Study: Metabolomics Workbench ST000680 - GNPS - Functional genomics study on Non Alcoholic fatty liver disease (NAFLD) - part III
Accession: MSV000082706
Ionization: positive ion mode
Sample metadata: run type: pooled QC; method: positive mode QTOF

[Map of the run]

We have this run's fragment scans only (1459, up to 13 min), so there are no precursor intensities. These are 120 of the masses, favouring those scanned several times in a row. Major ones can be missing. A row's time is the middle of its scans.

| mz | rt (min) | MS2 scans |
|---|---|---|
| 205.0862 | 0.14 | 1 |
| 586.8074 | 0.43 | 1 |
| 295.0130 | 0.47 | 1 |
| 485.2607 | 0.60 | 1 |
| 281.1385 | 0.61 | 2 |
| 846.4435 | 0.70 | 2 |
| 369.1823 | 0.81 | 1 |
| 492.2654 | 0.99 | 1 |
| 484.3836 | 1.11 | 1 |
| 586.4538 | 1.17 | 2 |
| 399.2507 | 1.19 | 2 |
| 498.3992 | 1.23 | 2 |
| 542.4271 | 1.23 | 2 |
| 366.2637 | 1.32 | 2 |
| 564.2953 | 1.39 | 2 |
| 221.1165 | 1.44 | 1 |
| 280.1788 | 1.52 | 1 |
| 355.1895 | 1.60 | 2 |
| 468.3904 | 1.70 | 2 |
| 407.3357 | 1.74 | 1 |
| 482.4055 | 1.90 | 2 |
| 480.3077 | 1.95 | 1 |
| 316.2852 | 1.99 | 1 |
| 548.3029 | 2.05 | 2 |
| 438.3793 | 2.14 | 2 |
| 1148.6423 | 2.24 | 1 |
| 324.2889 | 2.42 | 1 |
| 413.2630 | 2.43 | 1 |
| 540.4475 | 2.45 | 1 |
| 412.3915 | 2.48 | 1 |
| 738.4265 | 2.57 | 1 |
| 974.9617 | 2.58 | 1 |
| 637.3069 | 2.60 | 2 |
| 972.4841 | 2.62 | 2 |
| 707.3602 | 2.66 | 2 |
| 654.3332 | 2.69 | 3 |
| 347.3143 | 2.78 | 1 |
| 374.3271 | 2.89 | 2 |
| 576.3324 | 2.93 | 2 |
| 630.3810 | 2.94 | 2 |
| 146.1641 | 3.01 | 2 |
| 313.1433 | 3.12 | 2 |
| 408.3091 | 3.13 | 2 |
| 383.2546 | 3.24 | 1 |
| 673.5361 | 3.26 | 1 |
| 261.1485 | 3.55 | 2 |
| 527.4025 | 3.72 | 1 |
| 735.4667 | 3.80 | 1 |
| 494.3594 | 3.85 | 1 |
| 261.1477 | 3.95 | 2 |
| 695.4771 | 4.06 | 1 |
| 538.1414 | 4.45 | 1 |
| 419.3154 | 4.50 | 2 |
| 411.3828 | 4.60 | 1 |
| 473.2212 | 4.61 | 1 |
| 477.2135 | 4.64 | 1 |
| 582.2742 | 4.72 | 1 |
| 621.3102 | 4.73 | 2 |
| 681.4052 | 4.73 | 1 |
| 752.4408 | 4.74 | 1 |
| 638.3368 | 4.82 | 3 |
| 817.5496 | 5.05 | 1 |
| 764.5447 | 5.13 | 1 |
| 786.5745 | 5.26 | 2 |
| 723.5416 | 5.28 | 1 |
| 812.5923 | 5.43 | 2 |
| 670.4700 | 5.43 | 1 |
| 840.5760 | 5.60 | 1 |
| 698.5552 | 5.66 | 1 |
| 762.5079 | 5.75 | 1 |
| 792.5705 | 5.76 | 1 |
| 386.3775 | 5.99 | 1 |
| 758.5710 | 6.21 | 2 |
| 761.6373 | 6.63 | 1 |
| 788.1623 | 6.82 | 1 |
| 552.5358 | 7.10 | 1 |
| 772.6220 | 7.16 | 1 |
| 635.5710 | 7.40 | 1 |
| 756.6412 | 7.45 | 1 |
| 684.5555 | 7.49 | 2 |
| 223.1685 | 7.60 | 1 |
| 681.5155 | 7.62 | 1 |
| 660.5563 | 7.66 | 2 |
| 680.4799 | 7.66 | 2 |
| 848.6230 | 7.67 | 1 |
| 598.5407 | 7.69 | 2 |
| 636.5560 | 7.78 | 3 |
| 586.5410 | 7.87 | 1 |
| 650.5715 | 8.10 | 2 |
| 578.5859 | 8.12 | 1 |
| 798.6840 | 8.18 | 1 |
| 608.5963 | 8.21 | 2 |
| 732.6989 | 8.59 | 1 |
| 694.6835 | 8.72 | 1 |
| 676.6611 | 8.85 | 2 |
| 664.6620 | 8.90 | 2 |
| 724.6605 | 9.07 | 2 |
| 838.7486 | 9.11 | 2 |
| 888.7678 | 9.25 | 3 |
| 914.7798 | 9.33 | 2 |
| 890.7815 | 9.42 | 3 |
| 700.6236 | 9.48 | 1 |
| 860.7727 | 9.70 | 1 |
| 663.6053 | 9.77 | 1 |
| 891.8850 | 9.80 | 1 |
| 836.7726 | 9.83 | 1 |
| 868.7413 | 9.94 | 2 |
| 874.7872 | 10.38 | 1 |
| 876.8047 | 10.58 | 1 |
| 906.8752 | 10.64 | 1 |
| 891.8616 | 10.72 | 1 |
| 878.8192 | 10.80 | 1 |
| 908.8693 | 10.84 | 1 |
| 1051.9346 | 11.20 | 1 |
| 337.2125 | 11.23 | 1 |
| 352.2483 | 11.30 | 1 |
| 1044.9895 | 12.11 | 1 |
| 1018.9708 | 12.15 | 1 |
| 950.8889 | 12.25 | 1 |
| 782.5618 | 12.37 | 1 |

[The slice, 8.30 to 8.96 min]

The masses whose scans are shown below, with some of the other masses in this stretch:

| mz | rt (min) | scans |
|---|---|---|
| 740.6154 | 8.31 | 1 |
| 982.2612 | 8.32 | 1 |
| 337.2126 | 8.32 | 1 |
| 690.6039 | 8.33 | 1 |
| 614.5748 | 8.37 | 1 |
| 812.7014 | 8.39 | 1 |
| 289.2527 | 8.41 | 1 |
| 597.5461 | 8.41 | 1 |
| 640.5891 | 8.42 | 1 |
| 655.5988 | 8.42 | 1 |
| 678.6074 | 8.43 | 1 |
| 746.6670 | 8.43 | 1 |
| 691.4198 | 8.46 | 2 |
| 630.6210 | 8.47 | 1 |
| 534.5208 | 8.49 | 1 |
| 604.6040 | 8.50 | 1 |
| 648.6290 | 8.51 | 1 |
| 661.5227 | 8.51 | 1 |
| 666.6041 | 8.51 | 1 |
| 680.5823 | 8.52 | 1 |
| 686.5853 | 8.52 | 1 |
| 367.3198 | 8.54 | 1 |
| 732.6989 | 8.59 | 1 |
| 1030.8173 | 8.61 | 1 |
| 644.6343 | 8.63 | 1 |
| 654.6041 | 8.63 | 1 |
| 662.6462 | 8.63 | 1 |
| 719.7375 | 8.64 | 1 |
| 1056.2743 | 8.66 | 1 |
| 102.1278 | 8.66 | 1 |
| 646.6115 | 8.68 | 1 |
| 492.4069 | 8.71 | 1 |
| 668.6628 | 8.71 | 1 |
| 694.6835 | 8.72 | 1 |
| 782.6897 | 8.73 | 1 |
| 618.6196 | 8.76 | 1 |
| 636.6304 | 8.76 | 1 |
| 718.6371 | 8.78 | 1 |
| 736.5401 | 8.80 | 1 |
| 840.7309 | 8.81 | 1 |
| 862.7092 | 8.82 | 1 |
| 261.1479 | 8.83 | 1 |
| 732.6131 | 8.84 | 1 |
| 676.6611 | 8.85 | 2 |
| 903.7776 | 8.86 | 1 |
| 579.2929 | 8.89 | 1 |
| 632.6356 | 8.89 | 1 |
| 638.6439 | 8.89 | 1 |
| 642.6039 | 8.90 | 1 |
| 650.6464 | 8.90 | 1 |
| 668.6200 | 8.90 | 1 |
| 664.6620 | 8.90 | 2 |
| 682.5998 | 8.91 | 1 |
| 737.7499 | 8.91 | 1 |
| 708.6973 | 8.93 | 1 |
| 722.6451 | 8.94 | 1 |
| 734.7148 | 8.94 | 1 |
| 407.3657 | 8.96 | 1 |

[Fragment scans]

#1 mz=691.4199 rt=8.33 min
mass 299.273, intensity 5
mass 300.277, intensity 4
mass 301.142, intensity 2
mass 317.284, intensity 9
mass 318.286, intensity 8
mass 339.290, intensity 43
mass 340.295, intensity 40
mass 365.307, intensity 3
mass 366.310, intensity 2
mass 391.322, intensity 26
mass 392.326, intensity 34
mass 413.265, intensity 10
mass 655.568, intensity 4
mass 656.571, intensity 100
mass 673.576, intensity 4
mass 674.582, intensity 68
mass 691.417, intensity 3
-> Best ion formula, uncertain: C40H60NaO8+. This scan alone may not settle the call.

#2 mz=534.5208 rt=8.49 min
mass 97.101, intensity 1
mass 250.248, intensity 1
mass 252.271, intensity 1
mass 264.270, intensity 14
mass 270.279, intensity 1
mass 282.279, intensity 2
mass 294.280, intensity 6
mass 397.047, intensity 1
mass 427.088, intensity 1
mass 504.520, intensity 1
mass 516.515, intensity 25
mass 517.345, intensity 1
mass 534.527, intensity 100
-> Ion C35H68NO2+, likely [M+H-H2O]+ of C35H69NO3; structure open.
Peak assignments:
  m/z 534.527 C35H68NO2+ precursor
  m/z 516.515 C35H66NO+ (H2O lost)
  m/z 294.280 C19H36NO+
  m/z 282.279 C18H36NO+
  m/z 264.270 C18H34N+

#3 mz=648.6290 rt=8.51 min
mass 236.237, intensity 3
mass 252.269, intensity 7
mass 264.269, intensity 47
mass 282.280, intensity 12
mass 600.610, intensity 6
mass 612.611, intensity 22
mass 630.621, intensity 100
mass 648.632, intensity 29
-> Level 3: Cer 18:1;O2/24:1 | C42H81NO3 | [M+H]+. Double-bond positions are not determined.
Peak assignments:
  m/z 648.632 C42H82NO3+ precursor
  m/z 630.621 C42H80NO2+ (H2O lost)
  m/z 612.611 C42H78NO+ (2 H2O lost)
  m/z 600.610 C41H78NO+ (CH4O2 lost)
  m/z 282.280 C18H36NO+
  m/z 264.269 C18H34N+
  m/z 252.269 C17H34N+

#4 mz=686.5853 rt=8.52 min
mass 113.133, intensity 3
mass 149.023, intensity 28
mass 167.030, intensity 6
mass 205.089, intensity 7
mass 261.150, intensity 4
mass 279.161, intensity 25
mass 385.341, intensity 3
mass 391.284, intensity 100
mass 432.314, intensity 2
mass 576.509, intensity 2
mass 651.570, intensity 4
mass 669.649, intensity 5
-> Elutes with scan 3, and the two masses fit one molecule, C42H81NO3, as [M+H]+ there and [M+K]+ here. Tentatively the lipid Cer 42:2;O2 (C42H81NO3, [M+K]+). This ion alone may not settle the call.

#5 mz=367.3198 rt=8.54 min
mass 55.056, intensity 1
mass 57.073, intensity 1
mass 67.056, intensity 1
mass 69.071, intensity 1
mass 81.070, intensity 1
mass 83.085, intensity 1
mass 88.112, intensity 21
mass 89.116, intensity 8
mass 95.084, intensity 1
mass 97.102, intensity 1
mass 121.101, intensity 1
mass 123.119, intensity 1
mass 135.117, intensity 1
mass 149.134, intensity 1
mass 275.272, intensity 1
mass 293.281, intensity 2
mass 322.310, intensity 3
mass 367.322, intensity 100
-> Small ions: 97.102 C7H13+, 88.112 C5H14N+. No formula scored well. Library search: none.

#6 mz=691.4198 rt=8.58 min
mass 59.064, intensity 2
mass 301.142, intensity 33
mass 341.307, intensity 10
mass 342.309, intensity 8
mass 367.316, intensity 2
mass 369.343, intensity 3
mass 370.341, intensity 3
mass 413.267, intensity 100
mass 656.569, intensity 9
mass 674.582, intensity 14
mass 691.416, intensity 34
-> The ion is C40H60NaO8+. This scan alone may not settle the call.
Peak assignments:
  m/z 691.416 C40H60NaO8+ precursor
  m/z 341.307 C21H41O3+

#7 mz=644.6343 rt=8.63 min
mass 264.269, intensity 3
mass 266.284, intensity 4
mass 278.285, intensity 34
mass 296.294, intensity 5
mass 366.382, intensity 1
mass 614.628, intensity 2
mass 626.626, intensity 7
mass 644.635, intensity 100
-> The ion is C43H82NO2+. Class: Sphingolipids.
Peak assignments:
  m/z 644.635 C43H82NO2+ precursor
  m/z 626.626 C43H80NO+ (H2O lost)
  m/z 614.628 C42H80NO+ (CH2O lost)
  m/z 296.294 C19H38NO+
  m/z 278.285 C19H36N+
  m/z 266.284 C18H36N+
  m/z 264.269 C18H34N+

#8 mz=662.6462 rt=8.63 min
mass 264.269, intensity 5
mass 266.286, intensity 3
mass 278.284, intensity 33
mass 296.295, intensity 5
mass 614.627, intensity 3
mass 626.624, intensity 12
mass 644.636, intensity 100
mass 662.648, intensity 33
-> Tentatively the lipid Cer 43:2;O2 (C43H83NO3, [M+H]+).
Peak assignments:
  m/z 662.648 C43H84NO3+ precursor
  m/z 644.636 C43H82NO2+ (H2O lost)
  m/z 626.624 C43H80NO+ (2 H2O lost)
  m/z 296.295 C19H38NO+
  m/z 278.284 C19H36N+
  m/z 264.269 C18H34N+

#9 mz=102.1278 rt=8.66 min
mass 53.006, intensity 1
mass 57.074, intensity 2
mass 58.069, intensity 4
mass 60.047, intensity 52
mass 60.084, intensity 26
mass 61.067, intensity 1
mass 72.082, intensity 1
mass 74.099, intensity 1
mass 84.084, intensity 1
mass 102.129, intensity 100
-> Best ion formula, uncertain: C6H16N+.

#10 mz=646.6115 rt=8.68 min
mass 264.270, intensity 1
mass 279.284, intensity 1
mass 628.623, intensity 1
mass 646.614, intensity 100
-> Best ion formula, uncertain: C42H80NO3+. This scan alone may not settle the call.

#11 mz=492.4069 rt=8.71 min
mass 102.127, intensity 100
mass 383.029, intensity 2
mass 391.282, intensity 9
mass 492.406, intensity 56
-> Best ion formula, uncertain: C30H54NO4+.
Peak assignments:
  m/z 492.406 C30H54NO4+ precursor
  m/z 391.282 C24H39O4+ (C6H15N lost)
  m/z 102.127 C6H16N+

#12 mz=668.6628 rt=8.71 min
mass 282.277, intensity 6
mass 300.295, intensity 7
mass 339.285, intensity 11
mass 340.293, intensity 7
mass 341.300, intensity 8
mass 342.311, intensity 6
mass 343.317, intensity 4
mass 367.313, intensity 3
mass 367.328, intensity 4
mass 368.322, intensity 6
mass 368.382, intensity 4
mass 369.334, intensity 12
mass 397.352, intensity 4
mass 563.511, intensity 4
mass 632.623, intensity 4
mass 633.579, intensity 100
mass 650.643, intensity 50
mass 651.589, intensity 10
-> The ion is C42H86NO4+.

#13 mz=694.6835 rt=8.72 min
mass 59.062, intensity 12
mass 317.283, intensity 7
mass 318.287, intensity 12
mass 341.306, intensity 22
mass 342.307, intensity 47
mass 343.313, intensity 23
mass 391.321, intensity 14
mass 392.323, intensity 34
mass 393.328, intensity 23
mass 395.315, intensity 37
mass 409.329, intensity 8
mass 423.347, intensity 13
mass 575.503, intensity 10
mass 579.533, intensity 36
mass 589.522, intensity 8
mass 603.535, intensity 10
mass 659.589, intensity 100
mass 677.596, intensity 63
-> Likely inorganic or metal-containing ion. This scan alone may not settle the call.

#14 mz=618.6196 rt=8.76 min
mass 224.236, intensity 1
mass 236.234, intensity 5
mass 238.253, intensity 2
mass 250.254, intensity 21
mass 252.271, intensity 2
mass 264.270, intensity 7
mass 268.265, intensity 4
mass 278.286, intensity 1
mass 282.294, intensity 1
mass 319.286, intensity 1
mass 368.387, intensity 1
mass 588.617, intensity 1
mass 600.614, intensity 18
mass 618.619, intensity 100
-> The ion is C41H80NO2+. Class: Sphingolipids.
Peak assignments:
  m/z 618.619 C41H80NO2+ precursor
  m/z 368.387 C24H50NO+
  m/z 278.286 C19H36N+
  m/z 268.265 C17H34NO+
  m/z 264.270 C18H34N+
  m/z 250.254 C17H32N+
  m/z 238.253 C16H32N+

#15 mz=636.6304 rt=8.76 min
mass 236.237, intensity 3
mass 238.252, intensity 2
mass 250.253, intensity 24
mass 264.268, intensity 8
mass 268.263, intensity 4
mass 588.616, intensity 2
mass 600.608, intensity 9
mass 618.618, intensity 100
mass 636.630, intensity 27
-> Tentatively the lipid Cer 41:1;O2 (C41H81NO3, [M+H]+).
Peak assignments:
  m/z 636.630 C41H82NO3+ precursor
  m/z 618.618 C41H80NO2+ (H2O lost)
  m/z 600.608 C41H78NO+ (2 H2O lost)
  m/z 268.263 C17H34NO+
  m/z 264.268 C18H34N+
  m/z 250.253 C17H32N+

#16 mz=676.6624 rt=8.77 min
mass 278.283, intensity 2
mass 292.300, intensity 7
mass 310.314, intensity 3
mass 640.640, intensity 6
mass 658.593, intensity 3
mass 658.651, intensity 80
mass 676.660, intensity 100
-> Tentatively the lipid Cer 44:2;O2 (C44H85NO3, [M+H]+).
Peak assignments:
  m/z 676.660 C44H86NO3+ precursor
  m/z 658.651 C44H84NO2+ (H2O lost)
  m/z 640.640 C44H82NO+ (2 H2O lost)
  m/z 292.300 C20H38N+

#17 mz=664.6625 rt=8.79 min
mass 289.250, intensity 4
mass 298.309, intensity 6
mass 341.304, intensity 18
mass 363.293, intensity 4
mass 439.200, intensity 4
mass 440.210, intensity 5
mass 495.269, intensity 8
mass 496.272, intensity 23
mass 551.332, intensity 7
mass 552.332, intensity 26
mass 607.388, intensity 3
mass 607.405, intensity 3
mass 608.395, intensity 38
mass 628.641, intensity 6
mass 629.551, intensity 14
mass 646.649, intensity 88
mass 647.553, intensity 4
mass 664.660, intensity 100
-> Tentatively the lipid Cer 43:1;O2 (C43H85NO3, [M+H]+).
Peak assignments:
  m/z 664.660 C43H86NO3+ precursor
  m/z 646.649 C43H84NO2+ (H2O lost)
  m/z 628.641 C43H82NO+ (2 H2O lost)
  m/z 341.304 C21H41O3+
  m/z 298.309 C19H40NO+

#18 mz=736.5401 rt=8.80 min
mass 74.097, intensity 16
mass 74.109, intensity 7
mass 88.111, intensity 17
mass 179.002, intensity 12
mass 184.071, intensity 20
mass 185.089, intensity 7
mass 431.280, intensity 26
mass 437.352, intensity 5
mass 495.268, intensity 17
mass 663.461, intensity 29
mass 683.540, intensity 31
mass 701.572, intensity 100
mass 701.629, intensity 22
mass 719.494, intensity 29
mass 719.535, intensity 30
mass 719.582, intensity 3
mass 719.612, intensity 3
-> Small ions: 88.111 C5H14N+, 74.097 C4H12N+. No formula scored well. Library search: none.

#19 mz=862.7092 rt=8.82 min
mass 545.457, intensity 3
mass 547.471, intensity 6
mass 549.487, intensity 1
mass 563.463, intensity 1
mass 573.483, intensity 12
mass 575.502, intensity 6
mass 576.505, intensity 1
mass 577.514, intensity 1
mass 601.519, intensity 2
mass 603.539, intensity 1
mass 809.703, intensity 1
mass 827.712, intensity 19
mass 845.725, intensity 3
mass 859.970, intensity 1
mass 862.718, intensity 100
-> The ion is C50H97NNaO8+. Class: Sphingolipids. This ion alone may not settle the call.
Peak assignments:
  m/z 862.718 C50H97NNaO8+ precursor
  m/z 601.519 C37H70NaO4+
  m/z 577.514 C35H70NaO4+
  m/z 573.483 C35H66NaO4+
  m/z 563.463 C33H64NaO5+
  m/z 545.457 C33H62NaO4+

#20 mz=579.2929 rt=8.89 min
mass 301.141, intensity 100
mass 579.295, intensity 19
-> Best ion formula, uncertain: C32H44NaO8+. This scan alone may not settle the call.
Peak assignments:
  m/z 579.295 C32H44NaO8+ precursor
  m/z 301.141 C16H22NaO4+

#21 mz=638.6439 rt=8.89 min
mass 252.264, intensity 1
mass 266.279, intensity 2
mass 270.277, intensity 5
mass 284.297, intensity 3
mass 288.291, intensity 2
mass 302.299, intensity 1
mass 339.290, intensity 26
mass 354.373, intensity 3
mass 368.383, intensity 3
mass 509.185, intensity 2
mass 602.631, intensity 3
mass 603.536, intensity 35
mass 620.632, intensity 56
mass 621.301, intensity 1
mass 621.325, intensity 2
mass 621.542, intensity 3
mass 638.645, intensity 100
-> Ion C41H84NO3+, likely [M+H]+ of C41H83NO3; structure open. Class: Sphingolipids. This scan alone may not settle the call.
Peak assignments:
  m/z 638.645 C41H84NO3+ precursor
  m/z 620.632 C41H82NO2+ (H2O lost)
  m/z 354.373 C23H48NO+
  m/z 339.290 C21H39O3+
  m/z 270.277 C17H36NO+

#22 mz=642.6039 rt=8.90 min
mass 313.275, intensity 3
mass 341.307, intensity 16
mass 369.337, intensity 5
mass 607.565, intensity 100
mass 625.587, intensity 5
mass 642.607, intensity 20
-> Best ion formula, uncertain: C39H80NO5+.
Peak assignments:
  m/z 642.607 C39H80NO5+ precursor
  m/z 607.565 C39H75O4+ (H2O + NH3 lost)
  m/z 369.337 C23H45O3+
  m/z 341.307 C21H41O3+

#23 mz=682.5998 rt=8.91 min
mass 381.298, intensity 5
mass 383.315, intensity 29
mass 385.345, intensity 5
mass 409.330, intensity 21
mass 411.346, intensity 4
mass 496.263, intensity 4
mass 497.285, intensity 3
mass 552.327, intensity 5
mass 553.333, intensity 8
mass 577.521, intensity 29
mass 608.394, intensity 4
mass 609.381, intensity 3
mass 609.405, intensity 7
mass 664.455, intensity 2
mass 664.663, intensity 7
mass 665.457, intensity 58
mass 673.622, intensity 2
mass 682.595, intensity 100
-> The ion is C41H80NO6+.

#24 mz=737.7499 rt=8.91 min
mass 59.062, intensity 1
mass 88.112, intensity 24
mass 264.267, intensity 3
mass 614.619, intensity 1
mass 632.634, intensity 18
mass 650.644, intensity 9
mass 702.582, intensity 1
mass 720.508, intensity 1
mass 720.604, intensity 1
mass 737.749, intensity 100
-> Small ions: 88.112 C5H14N+. Candidate ion formulas, none certain: C47H97N2O3+, score 0.38. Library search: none.

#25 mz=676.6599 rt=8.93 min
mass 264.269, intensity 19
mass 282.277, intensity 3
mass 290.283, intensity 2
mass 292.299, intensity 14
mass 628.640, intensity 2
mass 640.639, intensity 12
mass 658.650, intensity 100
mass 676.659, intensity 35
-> Tentatively the lipid Cer 44:2;O2 (C44H85NO3, [M+H]+).
Peak assignments:
  m/z 676.659 C44H86NO3+ precursor
  m/z 658.650 C44H84NO2+ (H2O lost)
  m/z 640.639 C44H82NO+ (2 H2O lost)
  m/z 292.299 C20H38N+
  m/z 264.269 C18H34N+

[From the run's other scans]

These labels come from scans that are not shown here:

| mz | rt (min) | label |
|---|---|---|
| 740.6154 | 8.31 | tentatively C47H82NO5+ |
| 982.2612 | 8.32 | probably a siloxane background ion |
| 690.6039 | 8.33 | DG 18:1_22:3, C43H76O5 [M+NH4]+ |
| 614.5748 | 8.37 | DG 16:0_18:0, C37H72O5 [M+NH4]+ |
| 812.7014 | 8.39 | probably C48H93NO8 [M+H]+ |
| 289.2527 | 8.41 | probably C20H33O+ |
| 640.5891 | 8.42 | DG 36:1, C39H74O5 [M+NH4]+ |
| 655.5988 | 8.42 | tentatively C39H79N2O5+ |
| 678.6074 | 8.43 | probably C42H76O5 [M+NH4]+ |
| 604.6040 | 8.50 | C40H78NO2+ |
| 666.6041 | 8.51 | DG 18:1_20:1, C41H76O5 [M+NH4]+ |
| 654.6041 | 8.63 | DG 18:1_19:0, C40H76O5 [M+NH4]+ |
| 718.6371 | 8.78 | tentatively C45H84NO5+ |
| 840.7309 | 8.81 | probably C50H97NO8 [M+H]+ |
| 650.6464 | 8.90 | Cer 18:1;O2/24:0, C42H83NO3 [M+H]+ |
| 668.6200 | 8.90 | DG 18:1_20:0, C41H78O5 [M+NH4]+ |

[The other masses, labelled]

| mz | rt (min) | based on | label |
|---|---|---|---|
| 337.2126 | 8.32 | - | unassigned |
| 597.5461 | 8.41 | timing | probably [M+H]+ of the molecule that gives 614.5748 (DG 16:0_18:0) |
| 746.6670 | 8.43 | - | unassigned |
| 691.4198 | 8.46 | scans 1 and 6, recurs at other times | tentatively C40H60NaO8+ (perhaps background, or a peak's tail) |
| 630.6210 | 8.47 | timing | probably [M+H-H2O]+ of the molecule that gives 648.6290 (Cer 18:1;O2/24:1) |
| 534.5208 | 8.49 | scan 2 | probably C35H69NO3 [M+H-H2O]+ |
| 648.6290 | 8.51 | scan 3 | Cer 18:1;O2/24:1, C42H81NO3 [M+H]+ |
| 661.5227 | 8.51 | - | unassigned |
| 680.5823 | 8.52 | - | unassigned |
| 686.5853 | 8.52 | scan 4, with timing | probably [M+K]+ of the molecule that gives 648.6290 (Cer 18:1;O2/24:1) |
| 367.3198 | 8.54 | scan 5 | unassigned |
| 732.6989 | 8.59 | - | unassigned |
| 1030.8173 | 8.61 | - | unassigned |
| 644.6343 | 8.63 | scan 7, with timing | probably [M+H-H2O]+ of the molecule that gives 662.6462 (tentatively Cer 43:2;O2) |
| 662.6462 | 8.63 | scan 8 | tentatively Cer 43:2;O2, C43H83NO3 [M+H]+ |
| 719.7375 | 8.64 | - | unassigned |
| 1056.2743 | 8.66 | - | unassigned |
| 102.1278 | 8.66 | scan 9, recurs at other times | tentatively C6H16N+ (perhaps background, or a peak's tail) |
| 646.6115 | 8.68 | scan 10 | tentatively C42H80NO3+ |
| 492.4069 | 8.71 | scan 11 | tentatively C30H54NO4+ |
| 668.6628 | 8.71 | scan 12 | probably C42H86NO4+ |
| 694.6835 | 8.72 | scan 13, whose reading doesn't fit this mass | unassigned |
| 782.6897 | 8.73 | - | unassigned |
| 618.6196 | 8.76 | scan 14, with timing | probably [M+H-H2O]+ of the molecule that gives 636.6304 (tentatively Cer 41:1;O2) |
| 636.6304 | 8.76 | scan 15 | tentatively Cer 41:1;O2, C41H81NO3 [M+H]+ |
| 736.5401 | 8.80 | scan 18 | unassigned |
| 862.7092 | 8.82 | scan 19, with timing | probably [M+Na]+ of the molecule that gives 840.7309 (C50H97NO8) |
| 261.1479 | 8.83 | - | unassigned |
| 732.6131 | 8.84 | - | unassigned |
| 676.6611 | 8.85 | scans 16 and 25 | tentatively Cer 44:2;O2, C44H85NO3 [M+H]+ |
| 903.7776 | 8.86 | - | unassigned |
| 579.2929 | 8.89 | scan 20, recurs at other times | tentatively C32H44NaO8+ (perhaps background, or a peak's tail) |
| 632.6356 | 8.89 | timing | probably [M+H-H2O]+ of the molecule that gives 650.6464 (Cer 18:1;O2/24:0) |
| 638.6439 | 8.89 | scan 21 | probably C41H83NO3 [M+H]+ |
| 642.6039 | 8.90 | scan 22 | tentatively C39H80NO5+ |
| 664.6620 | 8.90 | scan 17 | tentatively Cer 43:1;O2, C43H85NO3 [M+H]+ |
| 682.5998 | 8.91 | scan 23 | probably C41H80NO6+ |
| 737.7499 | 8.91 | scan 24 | unassigned |
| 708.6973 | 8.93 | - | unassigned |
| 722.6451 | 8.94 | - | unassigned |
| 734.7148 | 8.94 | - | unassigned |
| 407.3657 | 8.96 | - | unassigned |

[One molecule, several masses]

- At 8.37 min, 2 masses probably come from one molecule, DG 16:0_18:0 (C37H72O5): 614.5748 [M+NH4]+ and 597.5461 [M+H]+.
- At 8.51 min, 3 masses probably come from one molecule, Cer 18:1;O2/24:1 (C42H81NO3): 648.6290 [M+H]+, 686.5853 [M+K]+ and 630.6210 [M+H-H2O]+.
- At 8.63 min, 2 masses probably come from one molecule, tentatively Cer 43:2;O2 (C43H83NO3): 662.6462 [M+H]+ and 644.6343 [M+H-H2O]+.
- At 8.76 min, 2 masses probably come from one molecule, tentatively Cer 41:1;O2 (C41H81NO3): 636.6304 [M+H]+ and 618.6196 [M+H-H2O]+.
- At 8.81 min, 2 masses probably come from one molecule, C50H97NO8: 840.7309 [M+H]+ and 862.7092 [M+Na]+.
- At 8.90 min, 2 masses probably come from one molecule, Cer 18:1;O2/24:0 (C42H83NO3): 650.6464 [M+H]+ and 632.6356 [M+H-H2O]+.